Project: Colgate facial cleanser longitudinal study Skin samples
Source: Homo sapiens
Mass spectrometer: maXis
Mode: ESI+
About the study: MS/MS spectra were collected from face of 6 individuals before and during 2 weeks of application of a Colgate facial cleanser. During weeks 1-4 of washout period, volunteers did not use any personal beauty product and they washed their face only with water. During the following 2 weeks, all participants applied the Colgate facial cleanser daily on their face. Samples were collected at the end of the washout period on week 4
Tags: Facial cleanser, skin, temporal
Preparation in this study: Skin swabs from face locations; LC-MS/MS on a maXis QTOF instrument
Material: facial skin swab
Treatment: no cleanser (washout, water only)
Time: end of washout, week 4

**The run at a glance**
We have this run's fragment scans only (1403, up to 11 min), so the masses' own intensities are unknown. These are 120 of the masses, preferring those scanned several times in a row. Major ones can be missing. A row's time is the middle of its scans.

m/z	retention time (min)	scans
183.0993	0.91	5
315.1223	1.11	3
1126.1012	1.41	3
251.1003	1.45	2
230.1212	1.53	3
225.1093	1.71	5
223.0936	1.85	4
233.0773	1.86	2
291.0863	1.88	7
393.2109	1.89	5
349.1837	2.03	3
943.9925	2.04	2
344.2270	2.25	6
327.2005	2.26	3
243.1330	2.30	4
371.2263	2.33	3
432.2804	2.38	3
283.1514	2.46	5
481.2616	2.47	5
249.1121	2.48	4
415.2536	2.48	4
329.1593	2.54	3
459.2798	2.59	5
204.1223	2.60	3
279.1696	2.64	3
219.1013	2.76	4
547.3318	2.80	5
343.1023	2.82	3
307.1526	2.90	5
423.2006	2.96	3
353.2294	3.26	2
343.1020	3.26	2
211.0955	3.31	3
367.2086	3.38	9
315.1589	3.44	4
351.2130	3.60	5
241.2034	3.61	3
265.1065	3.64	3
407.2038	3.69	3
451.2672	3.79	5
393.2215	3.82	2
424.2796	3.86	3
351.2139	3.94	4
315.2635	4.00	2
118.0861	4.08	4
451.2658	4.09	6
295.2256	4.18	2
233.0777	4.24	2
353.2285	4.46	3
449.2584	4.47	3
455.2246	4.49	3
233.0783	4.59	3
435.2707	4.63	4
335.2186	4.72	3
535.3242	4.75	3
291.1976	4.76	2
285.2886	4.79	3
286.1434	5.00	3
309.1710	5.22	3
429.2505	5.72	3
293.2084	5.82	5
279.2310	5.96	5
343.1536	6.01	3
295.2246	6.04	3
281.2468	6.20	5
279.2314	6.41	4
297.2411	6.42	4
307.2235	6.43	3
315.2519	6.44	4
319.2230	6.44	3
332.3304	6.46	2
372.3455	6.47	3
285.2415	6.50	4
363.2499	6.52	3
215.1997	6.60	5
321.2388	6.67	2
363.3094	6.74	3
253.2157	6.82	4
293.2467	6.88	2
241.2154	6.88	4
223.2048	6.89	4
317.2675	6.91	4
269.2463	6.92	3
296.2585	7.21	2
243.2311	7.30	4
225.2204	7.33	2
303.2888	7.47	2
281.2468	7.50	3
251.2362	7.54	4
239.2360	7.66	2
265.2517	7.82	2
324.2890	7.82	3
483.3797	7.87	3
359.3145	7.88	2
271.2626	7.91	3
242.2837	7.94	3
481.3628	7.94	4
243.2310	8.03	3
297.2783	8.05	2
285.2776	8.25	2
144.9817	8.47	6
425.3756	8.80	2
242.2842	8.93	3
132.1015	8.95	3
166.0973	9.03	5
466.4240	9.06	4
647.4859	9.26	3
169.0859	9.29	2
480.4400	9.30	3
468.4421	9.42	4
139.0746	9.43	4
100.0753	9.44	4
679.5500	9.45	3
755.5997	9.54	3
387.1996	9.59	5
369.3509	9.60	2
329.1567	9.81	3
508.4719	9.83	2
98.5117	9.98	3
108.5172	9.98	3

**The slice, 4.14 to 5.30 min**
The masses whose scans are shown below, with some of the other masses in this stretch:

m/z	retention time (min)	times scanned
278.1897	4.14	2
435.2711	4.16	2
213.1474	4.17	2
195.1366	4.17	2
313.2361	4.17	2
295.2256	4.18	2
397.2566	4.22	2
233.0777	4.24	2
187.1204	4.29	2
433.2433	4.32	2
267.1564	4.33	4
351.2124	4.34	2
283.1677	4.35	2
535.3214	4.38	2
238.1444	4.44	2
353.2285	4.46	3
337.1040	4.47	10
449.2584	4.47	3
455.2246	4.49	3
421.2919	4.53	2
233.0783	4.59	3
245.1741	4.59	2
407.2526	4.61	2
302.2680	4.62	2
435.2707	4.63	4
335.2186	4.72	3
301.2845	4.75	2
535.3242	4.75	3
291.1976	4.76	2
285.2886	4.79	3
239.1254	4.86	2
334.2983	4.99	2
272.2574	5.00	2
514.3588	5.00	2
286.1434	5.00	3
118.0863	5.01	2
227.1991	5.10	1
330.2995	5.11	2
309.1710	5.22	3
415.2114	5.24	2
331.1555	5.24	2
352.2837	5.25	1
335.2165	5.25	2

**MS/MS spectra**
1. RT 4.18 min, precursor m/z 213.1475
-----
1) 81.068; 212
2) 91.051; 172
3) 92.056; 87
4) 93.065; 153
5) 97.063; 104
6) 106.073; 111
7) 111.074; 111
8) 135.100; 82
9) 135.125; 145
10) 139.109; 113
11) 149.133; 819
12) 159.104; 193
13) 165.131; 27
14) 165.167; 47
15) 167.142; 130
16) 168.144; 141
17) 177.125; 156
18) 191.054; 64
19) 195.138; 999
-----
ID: C12H21O3+; most likely C12H20O3 as [M+H]+. No structure assigned.

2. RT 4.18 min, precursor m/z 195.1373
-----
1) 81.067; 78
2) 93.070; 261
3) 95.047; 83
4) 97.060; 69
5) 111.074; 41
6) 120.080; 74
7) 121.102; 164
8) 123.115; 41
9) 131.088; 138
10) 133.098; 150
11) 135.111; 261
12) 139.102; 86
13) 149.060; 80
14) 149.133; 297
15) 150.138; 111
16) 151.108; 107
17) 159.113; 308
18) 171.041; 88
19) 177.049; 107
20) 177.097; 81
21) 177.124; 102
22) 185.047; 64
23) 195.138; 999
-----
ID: Fragments with one fitting formula: 149.133 C11H17+, 121.102 C9H13+, 120.080 C8H10N+, 93.070 C7H9+.

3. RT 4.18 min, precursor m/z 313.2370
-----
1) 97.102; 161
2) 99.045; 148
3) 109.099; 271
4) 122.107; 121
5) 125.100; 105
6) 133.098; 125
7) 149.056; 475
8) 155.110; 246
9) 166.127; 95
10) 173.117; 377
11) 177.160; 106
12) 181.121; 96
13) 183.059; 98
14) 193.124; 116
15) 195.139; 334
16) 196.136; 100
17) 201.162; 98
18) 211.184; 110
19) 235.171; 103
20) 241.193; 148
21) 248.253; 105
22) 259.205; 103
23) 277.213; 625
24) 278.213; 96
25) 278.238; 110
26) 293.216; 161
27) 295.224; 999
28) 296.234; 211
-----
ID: C18H33O4+; most likely C18H32O4 as [M+H]+. No structure assigned.

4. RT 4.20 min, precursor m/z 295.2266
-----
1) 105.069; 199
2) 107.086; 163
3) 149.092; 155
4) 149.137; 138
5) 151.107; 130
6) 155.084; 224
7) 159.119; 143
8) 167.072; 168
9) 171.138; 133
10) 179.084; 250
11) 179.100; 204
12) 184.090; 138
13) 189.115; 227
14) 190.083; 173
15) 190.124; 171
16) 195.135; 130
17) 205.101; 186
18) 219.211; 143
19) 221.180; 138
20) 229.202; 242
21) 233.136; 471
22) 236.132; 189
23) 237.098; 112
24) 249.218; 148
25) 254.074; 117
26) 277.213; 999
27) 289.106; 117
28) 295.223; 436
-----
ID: Appears at about the same time as scan 3, and the two masses fit one molecule, C18H32O4, as [M+H]+ there and [M+H-H2O]+ here. That would make the ion C18H31O3+.

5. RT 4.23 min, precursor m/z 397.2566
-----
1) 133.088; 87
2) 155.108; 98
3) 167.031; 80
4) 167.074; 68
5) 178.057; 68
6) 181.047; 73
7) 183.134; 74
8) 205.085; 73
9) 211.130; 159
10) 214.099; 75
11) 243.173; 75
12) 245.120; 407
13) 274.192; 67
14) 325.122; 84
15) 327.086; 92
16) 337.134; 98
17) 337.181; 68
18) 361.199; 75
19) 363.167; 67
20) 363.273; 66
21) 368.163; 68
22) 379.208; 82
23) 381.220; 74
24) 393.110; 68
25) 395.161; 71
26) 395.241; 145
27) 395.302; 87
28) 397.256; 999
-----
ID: Tentative composition C20H38NaO6+. This ion alone may not settle the call.

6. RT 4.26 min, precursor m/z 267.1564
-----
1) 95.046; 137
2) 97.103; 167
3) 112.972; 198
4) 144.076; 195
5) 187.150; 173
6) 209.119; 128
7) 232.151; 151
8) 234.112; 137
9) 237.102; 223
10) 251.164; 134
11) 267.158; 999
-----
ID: Tentative composition C15H23O4+. A better scan would help confirm this.

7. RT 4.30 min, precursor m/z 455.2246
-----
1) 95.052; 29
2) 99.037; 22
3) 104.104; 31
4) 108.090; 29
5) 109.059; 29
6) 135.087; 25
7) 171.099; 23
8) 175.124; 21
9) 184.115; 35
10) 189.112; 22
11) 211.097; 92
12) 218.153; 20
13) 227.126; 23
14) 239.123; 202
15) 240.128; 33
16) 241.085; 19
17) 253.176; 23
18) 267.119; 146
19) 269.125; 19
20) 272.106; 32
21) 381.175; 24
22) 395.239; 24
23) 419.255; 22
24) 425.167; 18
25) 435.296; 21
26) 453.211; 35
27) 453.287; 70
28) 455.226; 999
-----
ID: Tentative composition C21H36NaO9+.
Fragment ions: 455.226: precursor; 267.119: C12H20NaO5+; 253.176: C13H26NaO3+; 241.085: C15H13O3+; 239.123: C11H20NaO4+; 211.097: C11H15O4+; 189.112: C9H17O4+; 171.099: C7H16NaO3+

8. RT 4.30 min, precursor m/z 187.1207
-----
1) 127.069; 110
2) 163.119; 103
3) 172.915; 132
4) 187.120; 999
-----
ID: Tentative composition C10H16N2Na+. This ion alone may not settle the call.

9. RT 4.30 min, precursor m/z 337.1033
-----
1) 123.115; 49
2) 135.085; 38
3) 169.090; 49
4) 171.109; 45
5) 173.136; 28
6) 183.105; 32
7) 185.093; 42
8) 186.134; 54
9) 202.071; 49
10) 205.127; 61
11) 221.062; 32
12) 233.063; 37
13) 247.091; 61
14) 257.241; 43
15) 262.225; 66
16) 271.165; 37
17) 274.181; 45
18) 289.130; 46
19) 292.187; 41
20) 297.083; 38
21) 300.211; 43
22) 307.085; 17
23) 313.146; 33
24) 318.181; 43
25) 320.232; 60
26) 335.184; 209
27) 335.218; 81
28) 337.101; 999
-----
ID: Tentative composition C18H18NaO5+. This ion alone may not settle the call.

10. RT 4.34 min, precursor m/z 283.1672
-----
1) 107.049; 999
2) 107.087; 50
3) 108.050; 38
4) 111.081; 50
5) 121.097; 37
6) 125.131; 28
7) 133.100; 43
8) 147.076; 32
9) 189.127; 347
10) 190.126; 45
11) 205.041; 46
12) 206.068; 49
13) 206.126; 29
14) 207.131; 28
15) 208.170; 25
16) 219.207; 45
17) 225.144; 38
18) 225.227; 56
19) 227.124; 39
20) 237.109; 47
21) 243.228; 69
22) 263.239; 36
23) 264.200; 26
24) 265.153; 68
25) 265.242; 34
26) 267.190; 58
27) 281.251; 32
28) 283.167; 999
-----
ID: C19H23O2+; most likely C19H22O2 as [M+H]+. No structure assigned. A better scan would help confirm this. Estimated probability 0.77.
Ranked candidates for C19H22O2 [M+H]+: 4-[1-(4-hydroxyphenyl)-3-methylcyclohexyl]phenol, CC1CCCC(c2ccc(O)cc2)(c2ccc(O)cc2)C1 0.07; 4-[1-(4-hydroxyphenyl)-4-methylcyclohexyl]phenol, CC1CCC(c2ccc(O)cc2)(c2ccc(O)cc2)CC1 0.03; other 0.90
Fragment ions: 283.167: precursor; 189.127: C13H17O+ (loss of C6H6O); 133.100: C10H13+; 111.081: C7H11O+; 107.049: C7H7O+

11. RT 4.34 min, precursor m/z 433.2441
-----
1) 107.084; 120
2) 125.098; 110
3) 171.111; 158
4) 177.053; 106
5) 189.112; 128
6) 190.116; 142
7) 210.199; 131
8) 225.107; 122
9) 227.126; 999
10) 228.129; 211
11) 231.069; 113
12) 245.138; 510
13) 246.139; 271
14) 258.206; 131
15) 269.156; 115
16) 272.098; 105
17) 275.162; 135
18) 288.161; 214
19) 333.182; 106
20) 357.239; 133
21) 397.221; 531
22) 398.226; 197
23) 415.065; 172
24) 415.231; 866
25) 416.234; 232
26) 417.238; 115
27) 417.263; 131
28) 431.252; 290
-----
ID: Precursor loses H2O to 415.231, 2 H2O to 397.221.

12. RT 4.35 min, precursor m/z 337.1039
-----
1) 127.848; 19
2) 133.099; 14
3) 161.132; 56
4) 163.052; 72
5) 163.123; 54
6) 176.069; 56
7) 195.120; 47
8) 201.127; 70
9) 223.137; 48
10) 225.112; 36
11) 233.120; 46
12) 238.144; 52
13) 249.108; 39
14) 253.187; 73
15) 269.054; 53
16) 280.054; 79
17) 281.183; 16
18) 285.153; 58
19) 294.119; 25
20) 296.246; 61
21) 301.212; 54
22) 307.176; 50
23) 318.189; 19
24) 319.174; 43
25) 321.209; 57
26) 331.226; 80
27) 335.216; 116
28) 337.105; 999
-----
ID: Tentative composition C18H18NaO5+. This ion alone may not settle the call.

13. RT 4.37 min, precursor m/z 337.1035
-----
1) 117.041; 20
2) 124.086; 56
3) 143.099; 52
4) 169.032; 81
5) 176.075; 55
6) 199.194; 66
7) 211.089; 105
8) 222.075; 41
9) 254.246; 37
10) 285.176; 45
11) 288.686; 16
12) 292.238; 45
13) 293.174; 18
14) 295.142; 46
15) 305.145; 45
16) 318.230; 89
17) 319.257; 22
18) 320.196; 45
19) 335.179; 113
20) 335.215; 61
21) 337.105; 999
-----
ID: Tentative composition C18H18NaO5+. This ion alone may not settle the call.

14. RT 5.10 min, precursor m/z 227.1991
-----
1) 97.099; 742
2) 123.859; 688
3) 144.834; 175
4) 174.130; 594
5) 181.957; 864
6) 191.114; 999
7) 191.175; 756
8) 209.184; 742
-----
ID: Ion formula C14H27O2+; adduct and structure open. A better scan would help confirm this. Much of the strong signal is not assigned to this ion.

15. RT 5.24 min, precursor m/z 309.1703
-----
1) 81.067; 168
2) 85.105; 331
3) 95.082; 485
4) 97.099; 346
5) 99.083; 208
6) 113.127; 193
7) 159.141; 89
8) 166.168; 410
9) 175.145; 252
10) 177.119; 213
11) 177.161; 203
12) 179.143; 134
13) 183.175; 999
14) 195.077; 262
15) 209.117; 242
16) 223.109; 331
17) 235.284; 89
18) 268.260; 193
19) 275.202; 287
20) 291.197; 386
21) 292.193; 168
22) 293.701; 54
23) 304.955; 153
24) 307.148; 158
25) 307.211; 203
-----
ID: Tentative composition C14H29O5S+. A better scan would help confirm this. Much of the strong signal is not assigned to this ion.

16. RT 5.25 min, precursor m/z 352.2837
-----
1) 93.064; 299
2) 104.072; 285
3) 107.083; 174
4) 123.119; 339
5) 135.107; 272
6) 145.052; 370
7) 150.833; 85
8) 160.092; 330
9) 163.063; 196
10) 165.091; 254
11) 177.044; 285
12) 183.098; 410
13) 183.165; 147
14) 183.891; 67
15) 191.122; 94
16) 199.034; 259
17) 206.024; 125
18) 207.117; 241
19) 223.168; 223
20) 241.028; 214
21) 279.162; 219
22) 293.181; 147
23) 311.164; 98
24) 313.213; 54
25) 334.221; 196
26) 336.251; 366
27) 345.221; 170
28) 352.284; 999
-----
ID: Tentative composition C21H38NO3+.

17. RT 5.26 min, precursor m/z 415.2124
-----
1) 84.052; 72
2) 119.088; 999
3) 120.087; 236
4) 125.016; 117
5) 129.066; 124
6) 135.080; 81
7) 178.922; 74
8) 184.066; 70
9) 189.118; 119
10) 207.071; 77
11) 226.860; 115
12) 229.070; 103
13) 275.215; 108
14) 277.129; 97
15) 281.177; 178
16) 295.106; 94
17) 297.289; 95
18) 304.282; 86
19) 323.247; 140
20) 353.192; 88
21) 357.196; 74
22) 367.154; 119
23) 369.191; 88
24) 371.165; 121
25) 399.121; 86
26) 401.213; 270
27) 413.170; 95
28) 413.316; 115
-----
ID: Tentative composition C24H31O6+. Much of the strong signal is not assigned to this ion.

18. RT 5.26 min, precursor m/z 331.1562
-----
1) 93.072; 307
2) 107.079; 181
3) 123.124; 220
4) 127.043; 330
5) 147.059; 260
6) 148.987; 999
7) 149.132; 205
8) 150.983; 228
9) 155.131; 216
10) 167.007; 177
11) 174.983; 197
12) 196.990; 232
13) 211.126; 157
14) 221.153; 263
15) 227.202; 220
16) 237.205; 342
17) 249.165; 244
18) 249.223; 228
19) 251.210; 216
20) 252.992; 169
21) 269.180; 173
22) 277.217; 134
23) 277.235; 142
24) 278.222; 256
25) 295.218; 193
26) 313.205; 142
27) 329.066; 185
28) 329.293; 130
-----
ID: Tentative composition C14H28NaO5S+. A better scan would help confirm this.

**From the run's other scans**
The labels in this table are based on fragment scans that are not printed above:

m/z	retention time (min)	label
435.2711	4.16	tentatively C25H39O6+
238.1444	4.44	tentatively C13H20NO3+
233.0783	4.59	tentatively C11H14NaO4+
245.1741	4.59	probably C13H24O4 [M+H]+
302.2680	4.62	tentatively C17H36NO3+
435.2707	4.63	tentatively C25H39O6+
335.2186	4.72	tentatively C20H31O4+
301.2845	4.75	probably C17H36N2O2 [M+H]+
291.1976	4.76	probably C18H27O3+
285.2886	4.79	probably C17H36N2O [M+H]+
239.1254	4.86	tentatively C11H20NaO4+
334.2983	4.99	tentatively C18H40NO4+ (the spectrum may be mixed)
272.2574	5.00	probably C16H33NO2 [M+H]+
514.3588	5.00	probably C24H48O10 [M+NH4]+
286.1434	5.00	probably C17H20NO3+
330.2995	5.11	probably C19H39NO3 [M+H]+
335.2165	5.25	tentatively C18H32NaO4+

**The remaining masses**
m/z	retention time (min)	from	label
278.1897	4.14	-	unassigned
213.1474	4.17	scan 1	probably C12H20O3 [M+H]+
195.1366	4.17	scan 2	unassigned
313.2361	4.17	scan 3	probably C18H32O4 [M+H]+
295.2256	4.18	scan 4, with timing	probably [M+H-H2O]+ of the molecule that gives 313.2361 (C18H32O4)
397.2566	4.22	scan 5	tentatively C20H38NaO6+
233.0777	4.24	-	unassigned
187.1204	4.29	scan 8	tentatively C10H16N2Na+
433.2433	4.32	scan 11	unassigned
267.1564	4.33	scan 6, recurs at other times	tentatively C15H23O4+ (perhaps background, or a peak's tail)
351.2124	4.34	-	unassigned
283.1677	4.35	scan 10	probably C19H22O2 [M+H]+
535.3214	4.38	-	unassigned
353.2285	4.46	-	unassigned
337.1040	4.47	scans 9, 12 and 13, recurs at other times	tentatively C18H18NaO5+ (perhaps background, or a peak's tail)
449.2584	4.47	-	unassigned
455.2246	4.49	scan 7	tentatively C21H36NaO9+
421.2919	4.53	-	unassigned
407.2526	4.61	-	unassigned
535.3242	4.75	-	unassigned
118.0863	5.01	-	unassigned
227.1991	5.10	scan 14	probably C14H27O2+ (the spectrum may be mixed)
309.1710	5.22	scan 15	tentatively C14H29O5S+ (the spectrum may be mixed)
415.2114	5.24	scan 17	tentatively C24H31O6+ (the spectrum may be mixed)
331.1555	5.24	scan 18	tentatively C14H28NaO5S+
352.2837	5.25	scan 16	tentatively C21H38NO3+

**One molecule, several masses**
- At 4.17 min, 2 masses probably come from one molecule, C18H32O4: 313.2361 [M+H]+ and 295.2256 [M+H-H2O]+.